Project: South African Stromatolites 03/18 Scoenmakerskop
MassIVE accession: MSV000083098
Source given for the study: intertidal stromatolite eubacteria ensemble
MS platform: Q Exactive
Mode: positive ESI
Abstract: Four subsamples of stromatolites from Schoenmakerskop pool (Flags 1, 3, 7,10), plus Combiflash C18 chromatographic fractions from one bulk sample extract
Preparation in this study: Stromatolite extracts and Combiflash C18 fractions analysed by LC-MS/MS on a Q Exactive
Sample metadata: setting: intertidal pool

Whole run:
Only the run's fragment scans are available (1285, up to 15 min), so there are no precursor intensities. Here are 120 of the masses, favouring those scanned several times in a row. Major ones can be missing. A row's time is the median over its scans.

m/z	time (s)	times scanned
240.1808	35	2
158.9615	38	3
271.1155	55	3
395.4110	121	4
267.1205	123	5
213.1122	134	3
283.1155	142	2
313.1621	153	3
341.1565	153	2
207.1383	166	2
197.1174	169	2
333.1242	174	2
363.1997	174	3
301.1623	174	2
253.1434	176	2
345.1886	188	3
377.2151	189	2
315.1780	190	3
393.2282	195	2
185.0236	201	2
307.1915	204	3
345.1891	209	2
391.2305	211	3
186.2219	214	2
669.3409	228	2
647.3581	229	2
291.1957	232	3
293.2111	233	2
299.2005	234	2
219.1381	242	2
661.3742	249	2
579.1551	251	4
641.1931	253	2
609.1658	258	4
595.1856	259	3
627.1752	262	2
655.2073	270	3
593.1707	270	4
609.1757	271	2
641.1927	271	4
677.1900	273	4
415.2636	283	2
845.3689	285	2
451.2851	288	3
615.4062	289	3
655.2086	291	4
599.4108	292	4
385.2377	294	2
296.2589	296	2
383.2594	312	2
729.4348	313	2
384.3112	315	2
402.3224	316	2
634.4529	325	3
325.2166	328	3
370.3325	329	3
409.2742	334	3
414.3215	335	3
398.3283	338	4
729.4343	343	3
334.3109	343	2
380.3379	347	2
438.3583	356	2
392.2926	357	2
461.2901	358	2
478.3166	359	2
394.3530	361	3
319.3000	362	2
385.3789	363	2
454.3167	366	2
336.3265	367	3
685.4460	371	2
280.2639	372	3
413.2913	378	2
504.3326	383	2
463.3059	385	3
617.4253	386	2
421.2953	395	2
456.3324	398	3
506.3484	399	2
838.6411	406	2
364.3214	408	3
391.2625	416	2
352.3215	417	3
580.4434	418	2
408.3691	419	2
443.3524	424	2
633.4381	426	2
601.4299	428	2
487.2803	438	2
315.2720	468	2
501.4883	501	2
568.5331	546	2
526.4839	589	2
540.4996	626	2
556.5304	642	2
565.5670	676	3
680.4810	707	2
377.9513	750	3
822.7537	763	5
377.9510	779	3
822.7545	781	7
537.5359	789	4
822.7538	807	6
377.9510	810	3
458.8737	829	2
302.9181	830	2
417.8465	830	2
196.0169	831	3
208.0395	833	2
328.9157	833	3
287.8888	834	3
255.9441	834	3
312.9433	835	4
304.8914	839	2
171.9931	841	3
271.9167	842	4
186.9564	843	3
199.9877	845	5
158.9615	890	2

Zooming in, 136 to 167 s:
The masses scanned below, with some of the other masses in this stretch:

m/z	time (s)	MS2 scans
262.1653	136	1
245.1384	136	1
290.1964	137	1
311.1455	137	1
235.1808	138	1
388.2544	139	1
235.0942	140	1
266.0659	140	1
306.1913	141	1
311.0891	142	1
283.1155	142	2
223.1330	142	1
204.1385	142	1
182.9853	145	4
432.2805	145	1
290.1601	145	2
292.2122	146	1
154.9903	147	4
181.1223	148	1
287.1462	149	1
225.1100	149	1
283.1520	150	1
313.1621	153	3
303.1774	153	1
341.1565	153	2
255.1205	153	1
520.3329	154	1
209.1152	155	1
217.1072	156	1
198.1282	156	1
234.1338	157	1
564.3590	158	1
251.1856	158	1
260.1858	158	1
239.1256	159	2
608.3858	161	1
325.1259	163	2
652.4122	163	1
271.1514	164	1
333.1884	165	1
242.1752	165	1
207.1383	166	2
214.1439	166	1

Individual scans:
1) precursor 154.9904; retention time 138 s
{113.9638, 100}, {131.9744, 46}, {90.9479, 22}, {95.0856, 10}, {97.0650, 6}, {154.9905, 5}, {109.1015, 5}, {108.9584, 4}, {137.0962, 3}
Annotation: Probably not a sample metabolite as such: iron adduct ion, FeC4H7N2O+.

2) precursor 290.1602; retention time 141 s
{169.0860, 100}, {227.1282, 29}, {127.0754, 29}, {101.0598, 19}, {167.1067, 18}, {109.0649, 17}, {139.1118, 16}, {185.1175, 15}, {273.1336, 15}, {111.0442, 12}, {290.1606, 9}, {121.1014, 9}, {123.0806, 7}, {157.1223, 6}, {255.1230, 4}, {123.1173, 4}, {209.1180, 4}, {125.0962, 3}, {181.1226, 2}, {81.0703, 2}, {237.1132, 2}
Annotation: Ion C13H24NO6+, likely [M+NH4]+ of C13H20O6; structure open.
Peak assignments: 290.1606: C13H24NO6+ precursor; 273.1336: C13H21O6+ (NH3 lost); 255.1230: C13H19O5+ (H2O + NH3 lost); 227.1282: C12H19O4+ (CH5NO2 lost); 209.1180: C12H17O3+; 185.1175: C10H17O3+ (C3H7NO3 lost); 169.0860: C9H13O3+ (C4H11NO3 lost); 167.1067: C10H15O2+ (C3H9NO4 lost); 157.1223: C9H17O2+ (C4H7NO4 lost); 139.1118: C9H15O+ (C4H9NO5 lost); 127.0754: C7H11O2+ (C6H13NO4 lost); 123.1173: C9H15+ (C4H9NO6 lost); 123.0806: C8H11O+ (C5H13NO5 lost); 121.1014: C9H13+ (C4H11NO6 lost); 111.0442: C6H7O2+ (C7H17NO4 lost); 109.0649: C7H9O+ (C6H15NO5 lost); 101.0598: C5H9O2+ (C8H15NO4 lost)
Candidates for C13H20O6 [M+NH4]+, with the chance of each: 6,8-dioxotridecanedioic acid, O=C(O)CCCCC(=O)CC(=O)CCCCC(=O)O 0.05; CCC1CC(=O)OC(C)CC(=O)OC(C)CC(=O)O1 0.03; CC(C)(CC(=O)CC(=O)CC(C)(C)C(=O)O)C(=O)O (in silico) 0.03; other 0.89

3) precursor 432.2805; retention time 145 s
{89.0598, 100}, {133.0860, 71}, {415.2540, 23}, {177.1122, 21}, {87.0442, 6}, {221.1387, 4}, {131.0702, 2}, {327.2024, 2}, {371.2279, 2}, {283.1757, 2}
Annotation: [M+NH4]+ of C18H38O10, probably Nonaethylene glycol, OCCOCCOCCOCCOCCOCCOCCOCCOCCO. Class: Organooxygen compounds.
Peak assignments: 415.2540: C18H39O10+ (NH3 lost); 177.1122: C8H17O4+ (*CCOCCOCCOCCO); 133.0860: C6H13O3+ (*CCOCCOCCO); 89.0598: C4H9O2+ (*CCOCCO); 87.0442: C4H7O2+
Candidates for C18H38O10 [M+NH4]+, with the chance of each: Nonaethylene glycol, OCCOCCOCCOCCOCCOCCOCCOCCOCCO 0.75; other 0.25

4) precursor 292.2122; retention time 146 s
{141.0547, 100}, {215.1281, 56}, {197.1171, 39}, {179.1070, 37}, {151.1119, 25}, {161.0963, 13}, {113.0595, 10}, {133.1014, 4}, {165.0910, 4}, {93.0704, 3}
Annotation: Ion C14H30NO5+, likely [M+NH4]+ of C14H26O5; structure open.
Peak assignments: 215.1281: C11H19O4+; 197.1171: C11H17O3+; 179.1070: C11H15O2+; 161.0963: C11H13O+; 151.1119: C10H15O+; 141.0547: C7H9O3+; 113.0595: C6H9O2+

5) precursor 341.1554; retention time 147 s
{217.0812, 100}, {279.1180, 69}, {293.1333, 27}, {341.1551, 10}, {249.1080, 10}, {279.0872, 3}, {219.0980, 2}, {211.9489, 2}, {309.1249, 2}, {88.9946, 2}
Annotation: Tentative composition C11H22N6NaO5+.
Peak assignments: 341.1551: C11H22N6NaO5+ precursor; 293.1333: C10H18N6NaO3+ (CH4O2 lost); 279.1180: C9H16N6NaO3+ (C2H6O2 lost); 249.1080: C8H14N6NaO2+ (C3H8O3 lost)
Candidates for C11H22N6O5 [M+Na]+, with the chance of each: COCNc1nc(N(CO)COC)nc(N(CO)COC)n1 0.35; other 0.65

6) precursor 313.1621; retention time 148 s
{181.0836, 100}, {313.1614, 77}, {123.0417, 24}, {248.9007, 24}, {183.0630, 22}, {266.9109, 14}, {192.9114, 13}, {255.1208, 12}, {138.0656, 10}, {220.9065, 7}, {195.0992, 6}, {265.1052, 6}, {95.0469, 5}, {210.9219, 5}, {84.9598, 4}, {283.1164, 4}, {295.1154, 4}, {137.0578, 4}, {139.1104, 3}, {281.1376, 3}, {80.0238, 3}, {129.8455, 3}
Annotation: Ion C14H26NaO6+, likely [M+Na]+ of C14H26O6; structure open.
Peak assignments: 313.1614: C14H26NaO6+ precursor; 283.1164: C12H20NaO6+ (C2H6 lost); 255.1208: C11H20NaO5+ (C3H6O lost); 195.0992: C9H16NaO3+ (C5H10O3 lost); 183.0630: C7H12NaO4+ (C7H14O2 lost); 181.0836: C8H14NaO3+ (C6H12O3 lost); 123.0417: C5H8NaO2+ (C9H18O4 lost); 95.0469: C4H8NaO+

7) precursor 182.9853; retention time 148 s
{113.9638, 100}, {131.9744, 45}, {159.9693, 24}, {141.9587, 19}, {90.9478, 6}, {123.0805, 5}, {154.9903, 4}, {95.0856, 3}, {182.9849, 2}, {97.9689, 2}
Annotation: Reads as inorganic or metal-containing ion.

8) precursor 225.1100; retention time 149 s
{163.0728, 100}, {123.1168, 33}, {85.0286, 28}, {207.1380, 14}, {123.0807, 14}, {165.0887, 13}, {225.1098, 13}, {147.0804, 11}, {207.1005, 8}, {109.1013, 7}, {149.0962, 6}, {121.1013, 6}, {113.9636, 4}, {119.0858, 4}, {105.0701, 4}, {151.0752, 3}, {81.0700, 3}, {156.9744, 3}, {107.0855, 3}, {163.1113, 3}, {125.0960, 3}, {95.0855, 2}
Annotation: Tentative composition C10H18NaO4+. This spectrum alone may not be enough to confirm it.
Peak assignments: 225.1098: C10H18NaO4+ precursor; 165.0887: C8H14NaO2+ (C2H4O2 lost); 163.0728: C8H12NaO2+ (C2H6O2 lost); 149.0962: C10H13O+; 147.0804: C10H11O+; 123.1168: C9H15+ (CH3NaO4 lost); 123.0807: C8H11O+; 121.1013: C9H13+; 119.0858: C9H11+; 109.1013: C8H13+ (C2H5NaO4 lost); 85.0286: C4H5O2+ (C6H13NaO2 lost)

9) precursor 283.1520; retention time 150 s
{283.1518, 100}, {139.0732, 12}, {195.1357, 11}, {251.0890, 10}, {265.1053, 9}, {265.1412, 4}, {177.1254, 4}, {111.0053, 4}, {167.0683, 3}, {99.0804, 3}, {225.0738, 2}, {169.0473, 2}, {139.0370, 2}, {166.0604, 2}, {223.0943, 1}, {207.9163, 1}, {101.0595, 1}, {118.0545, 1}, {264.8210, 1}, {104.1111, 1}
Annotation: Tentative composition C13H24NaO5+.
Peak assignments: 283.1518: C13H24NaO5+ precursor; 265.1412: C13H22NaO4+ (H2O lost); 225.0738: C9H14NaO5+ (C4H10 lost); 223.0943: C10H16NaO4+ (C3H8O lost); 195.1357: C10H20NaO2+ (C3H4O3 lost); 177.1254: C10H18NaO+ (C3H6O4 lost); 169.0473: C6H10NaO4+ (C7H14O lost); 167.0683: C7H12NaO3+ (C6H12O2 lost); 139.0732: C6H12NaO2+ (C7H12O3 lost); 139.0370: C5H8NaO3+ (C8H16O2 lost); 111.0053: C3H4NaO3+ (C10H20O2 lost); 101.0595: C5H9O2+ (C8H15NaO3 lost); 99.0804: C6H11O+ (C7H13NaO4 lost)

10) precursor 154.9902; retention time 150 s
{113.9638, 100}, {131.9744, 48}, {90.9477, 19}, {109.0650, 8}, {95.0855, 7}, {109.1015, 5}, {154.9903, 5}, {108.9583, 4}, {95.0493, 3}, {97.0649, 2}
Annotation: Probably not a sample metabolite as such: iron adduct ion, FeC4H7N2O+.

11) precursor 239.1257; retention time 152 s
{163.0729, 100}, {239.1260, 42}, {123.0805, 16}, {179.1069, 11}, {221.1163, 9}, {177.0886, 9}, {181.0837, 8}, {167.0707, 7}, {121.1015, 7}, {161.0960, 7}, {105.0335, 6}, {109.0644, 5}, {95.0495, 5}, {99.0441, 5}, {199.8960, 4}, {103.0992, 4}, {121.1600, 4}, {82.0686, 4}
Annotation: Tentative composition C11H20NaO4+. This scan alone may not settle the call.
Peak assignments: 239.1260: C11H20NaO4+ precursor; 181.0837: C8H14NaO3+ (C3H6O lost); 179.1069: C11H15O2+; 177.0886: C9H14NaO2+ (C2H6O2 lost); 163.0729: C8H12NaO2+ (C3H8O2 lost); 161.0960: C11H13O+; 123.0805: C8H11O+; 121.1015: C9H13+; 109.0644: C7H9O+; 105.0335: C7H5O+; 99.0441: C5H7O2+ (C6H13NaO2 lost); 95.0495: C6H7O+

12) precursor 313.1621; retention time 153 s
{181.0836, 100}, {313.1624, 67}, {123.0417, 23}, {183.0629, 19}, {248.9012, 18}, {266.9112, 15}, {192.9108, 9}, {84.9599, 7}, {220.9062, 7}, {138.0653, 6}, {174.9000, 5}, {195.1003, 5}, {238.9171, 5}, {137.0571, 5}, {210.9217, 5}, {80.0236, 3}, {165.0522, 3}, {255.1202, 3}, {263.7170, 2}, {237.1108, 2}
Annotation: Ion C14H26NaO6+, likely [M+Na]+ of C14H26O6; structure open.
Peak assignments: 313.1624: C14H26NaO6+ precursor; 195.1003: C9H16NaO3+ (C5H10O3 lost); 183.0629: C7H12NaO4+ (C7H14O2 lost); 181.0836: C8H14NaO3+ (C6H12O3 lost); 137.0571: C6H10NaO2+ (C8H16O4 lost); 123.0417: C5H8NaO2+ (C9H18O4 lost)

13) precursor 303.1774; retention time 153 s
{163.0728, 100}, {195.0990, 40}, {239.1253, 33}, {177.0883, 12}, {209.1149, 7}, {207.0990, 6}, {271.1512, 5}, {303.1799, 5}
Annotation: Tentative composition C11H23N6O4+.
Peak assignments: 303.1799: C11H23N6O4+ precursor; 271.1512: C10H19N6O3+ (CH4O lost); 239.1253: C9H15N6O2+; 209.1149: C8H13N6O+; 207.0990: C8H11N6O+; 163.0728: C6H7N6+

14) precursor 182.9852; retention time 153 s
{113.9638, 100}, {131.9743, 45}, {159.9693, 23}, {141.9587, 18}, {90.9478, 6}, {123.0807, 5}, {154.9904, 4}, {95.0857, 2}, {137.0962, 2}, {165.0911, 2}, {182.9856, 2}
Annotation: Reads as inorganic or metal-containing ion.

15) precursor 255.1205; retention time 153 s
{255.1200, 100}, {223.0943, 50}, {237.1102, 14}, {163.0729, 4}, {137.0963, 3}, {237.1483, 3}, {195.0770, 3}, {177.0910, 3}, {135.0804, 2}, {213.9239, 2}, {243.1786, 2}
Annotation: Ion C11H20NaO5+, likely [M+Na]+ of C11H20O5; structure open.
Peak assignments: 255.1200: C11H20NaO5+ precursor; 237.1102: C11H18NaO4+ (H2O lost); 223.0943: C10H16NaO4+ (CH4O lost); 177.0910: C11H13O2+; 163.0729: C8H12NaO2+ (C3H8O3 lost); 137.0963: C9H13O+; 135.0804: C9H11O+

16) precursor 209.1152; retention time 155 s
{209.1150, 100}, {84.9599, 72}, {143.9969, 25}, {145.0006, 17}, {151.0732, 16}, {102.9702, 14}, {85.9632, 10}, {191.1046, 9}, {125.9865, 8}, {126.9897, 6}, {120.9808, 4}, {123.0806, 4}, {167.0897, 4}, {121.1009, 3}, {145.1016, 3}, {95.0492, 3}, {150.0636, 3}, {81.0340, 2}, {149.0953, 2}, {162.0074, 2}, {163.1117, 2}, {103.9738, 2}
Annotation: Tentative composition C10H18NaO3+. This scan alone may not settle the call. Much of the strong signal is not assigned to this ion.

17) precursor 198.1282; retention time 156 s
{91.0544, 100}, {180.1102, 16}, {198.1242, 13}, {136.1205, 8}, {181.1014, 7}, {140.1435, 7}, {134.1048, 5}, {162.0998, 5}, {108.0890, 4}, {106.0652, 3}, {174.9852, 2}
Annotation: The ion is C14H16N+. This scan alone may not settle the call.
Peak assignments: 181.1014: C14H13+ (NH3 lost); 91.0544: C7H7+ (C7H9N lost)

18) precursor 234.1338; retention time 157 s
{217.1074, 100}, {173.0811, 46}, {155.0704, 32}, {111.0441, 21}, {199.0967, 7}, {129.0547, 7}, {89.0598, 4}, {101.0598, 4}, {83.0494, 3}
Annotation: The ion is C10H20NO5+.
Peak assignments: 217.1074: C10H17O5+ (NH3 lost); 199.0967: C10H15O4+ (H2O + NH3 lost); 173.0811: C8H13O4+ (C2H7NO lost); 155.0704: C8H11O3+; 129.0547: C6H9O3+ (C4H11NO2 lost); 111.0441: C6H7O2+

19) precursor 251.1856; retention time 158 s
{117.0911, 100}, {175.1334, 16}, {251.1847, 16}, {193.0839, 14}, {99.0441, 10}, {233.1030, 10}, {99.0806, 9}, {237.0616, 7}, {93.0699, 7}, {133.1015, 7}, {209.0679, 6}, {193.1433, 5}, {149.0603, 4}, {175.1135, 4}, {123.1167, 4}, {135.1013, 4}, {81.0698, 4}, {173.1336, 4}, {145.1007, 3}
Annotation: Ion C12H27O5+, likely [M+H]+ of C12H26O5; structure open.
Peak assignments: 251.1847: C12H27O5+ precursor; 193.1433: C9H21O4+ (C3H6O lost); 175.1334: C9H19O3+ (C3H8O2 lost); 135.1013: C6H15O3+ (C6H12O2 lost); 133.1015: C10H13+; 123.1167: C9H15+; 117.0911: C6H13O2+ (C6H14O3 lost); 99.0806: C6H11O+; 99.0441: C5H7O2+; 93.0699: C7H9+
Candidates for C12H26O5 [M+H]+, with the chance of each: CC(O)COCC(C)OC(C)COCC(C)O 0.29; Tetrapropylene glycol, CC(O)COC(C)COC(C)COC(C)CO 0.18; CC(O)COC(C)COCC(C)OCC(C)O 0.17; 1-[2-[2-(2-hydroxypropoxy)propoxy]propoxy]propan-2-ol, CC(O)COCC(C)OCC(C)OCC(C)O 0.09; 3-[3-[3-(3-hydroxypropoxy)propoxy]propoxy]propan-1-ol, OCCCOCCCOCCCOCCCO 0.09; other 0.18

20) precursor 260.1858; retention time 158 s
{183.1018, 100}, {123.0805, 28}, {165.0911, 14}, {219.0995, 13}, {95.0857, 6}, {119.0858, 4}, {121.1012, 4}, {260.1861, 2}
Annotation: The ion is C13H26NO4+.
Peak assignments: 260.1861: C13H26NO4+ precursor; 183.1018: C10H15O3+; 165.0911: C10H13O2+; 123.0805: C8H11O+; 119.0858: C9H11+; 95.0857: C7H11+ (C6H15NO4 lost)

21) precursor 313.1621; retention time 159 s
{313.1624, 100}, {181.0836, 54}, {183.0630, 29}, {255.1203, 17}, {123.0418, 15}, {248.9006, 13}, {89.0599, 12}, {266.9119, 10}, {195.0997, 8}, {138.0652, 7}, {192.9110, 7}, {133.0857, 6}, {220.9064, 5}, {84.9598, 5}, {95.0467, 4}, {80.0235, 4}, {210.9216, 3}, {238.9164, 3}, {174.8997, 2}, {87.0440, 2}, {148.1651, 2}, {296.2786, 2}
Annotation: Ion C14H26NaO6+, likely [M+Na]+ of C14H26O6; structure open.
Peak assignments: 313.1624: C14H26NaO6+ precursor; 255.1203: C11H20NaO5+ (C3H6O lost); 195.0997: C9H16NaO3+ (C5H10O3 lost); 183.0630: C7H12NaO4+ (C7H14O2 lost); 181.0836: C8H14NaO3+ (C6H12O3 lost); 133.0857: C6H13O3+ (C8H13NaO3 lost); 123.0418: C5H8NaO2+ (C9H18O4 lost); 95.0467: C4H8NaO+; 89.0599: C4H9O2+

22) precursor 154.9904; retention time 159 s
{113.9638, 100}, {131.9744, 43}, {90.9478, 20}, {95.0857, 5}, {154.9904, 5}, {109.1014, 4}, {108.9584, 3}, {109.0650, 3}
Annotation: Probably not a sample metabolite as such: iron adduct ion, FeC4H7N2O+.

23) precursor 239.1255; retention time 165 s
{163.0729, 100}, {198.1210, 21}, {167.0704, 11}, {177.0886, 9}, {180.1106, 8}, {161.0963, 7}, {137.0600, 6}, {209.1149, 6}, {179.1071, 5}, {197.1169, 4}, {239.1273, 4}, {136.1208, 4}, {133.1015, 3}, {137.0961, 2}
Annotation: Tentative composition C11H20NaO4+. This scan alone may not settle the call.
Peak assignments: 239.1273: C11H20NaO4+ precursor; 209.1149: C10H18NaO3+ (CH2O lost); 197.1169: C11H17O3+; 179.1071: C11H15O2+; 177.0886: C9H14NaO2+ (C2H6O2 lost); 163.0729: C8H12NaO2+ (C3H8O2 lost); 161.0963: C11H13O+; 137.0600: C8H9O2+

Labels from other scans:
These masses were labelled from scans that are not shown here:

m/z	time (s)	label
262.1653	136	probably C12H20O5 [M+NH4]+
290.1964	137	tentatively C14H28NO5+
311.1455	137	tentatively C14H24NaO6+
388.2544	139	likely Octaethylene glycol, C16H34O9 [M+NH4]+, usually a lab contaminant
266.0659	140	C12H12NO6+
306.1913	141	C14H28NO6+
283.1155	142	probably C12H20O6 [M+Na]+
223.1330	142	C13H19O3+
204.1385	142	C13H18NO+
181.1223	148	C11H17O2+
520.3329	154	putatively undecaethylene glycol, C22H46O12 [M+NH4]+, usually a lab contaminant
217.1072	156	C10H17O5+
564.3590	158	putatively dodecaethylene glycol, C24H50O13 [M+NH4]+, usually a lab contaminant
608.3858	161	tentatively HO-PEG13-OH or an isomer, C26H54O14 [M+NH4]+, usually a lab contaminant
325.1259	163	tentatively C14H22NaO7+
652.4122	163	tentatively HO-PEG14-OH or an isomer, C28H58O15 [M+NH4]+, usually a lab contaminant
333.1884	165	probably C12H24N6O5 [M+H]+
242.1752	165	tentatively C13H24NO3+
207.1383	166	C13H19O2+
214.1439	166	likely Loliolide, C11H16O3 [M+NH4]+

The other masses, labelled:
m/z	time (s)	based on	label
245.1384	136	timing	probably [M+H]+ of the molecule that gives 262.1653 (C12H20O5)
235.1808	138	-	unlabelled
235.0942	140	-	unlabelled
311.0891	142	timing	probably [M+K]+ of the molecule that gives 290.1601 (C13H20O6)
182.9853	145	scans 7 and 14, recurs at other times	probably an inorganic or metal-containing ion (perhaps background, or a peak's tail)
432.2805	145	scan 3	likely Nonaethylene glycol, C18H38O10 [M+NH4]+, usually a lab contaminant
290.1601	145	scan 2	probably C13H20O6 [M+NH4]+
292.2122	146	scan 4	probably C14H26O5 [M+NH4]+
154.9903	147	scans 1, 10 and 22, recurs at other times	probably an iron adduct ion (perhaps background, or a peak's tail)
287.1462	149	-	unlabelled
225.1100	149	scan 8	tentatively C10H18NaO4+
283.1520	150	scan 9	tentatively C13H24NaO5+
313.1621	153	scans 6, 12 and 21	probably C14H26O6 [M+Na]+
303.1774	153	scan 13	tentatively C11H23N6O4+
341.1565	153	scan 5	tentatively C11H22N6NaO5+
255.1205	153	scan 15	probably C11H20O5 [M+Na]+
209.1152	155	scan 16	tentatively C10H18NaO3+ (the spectrum may be mixed)
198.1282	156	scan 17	probably C14H16N+
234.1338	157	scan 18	C10H20NO5+
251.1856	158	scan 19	probably C12H26O5 [M+H]+
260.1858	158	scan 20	C13H26NO4+
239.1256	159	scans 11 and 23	tentatively C11H20NaO4+
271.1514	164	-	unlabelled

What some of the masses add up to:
- At 136 s, 2 masses probably come from one molecule, C12H20O5: 262.1653 [M+NH4]+ and 245.1384 [M+H]+.
- At 145 s, 2 masses probably come from one molecule, C13H20O6: 290.1601 [M+NH4]+ and 311.0891 [M+K]+.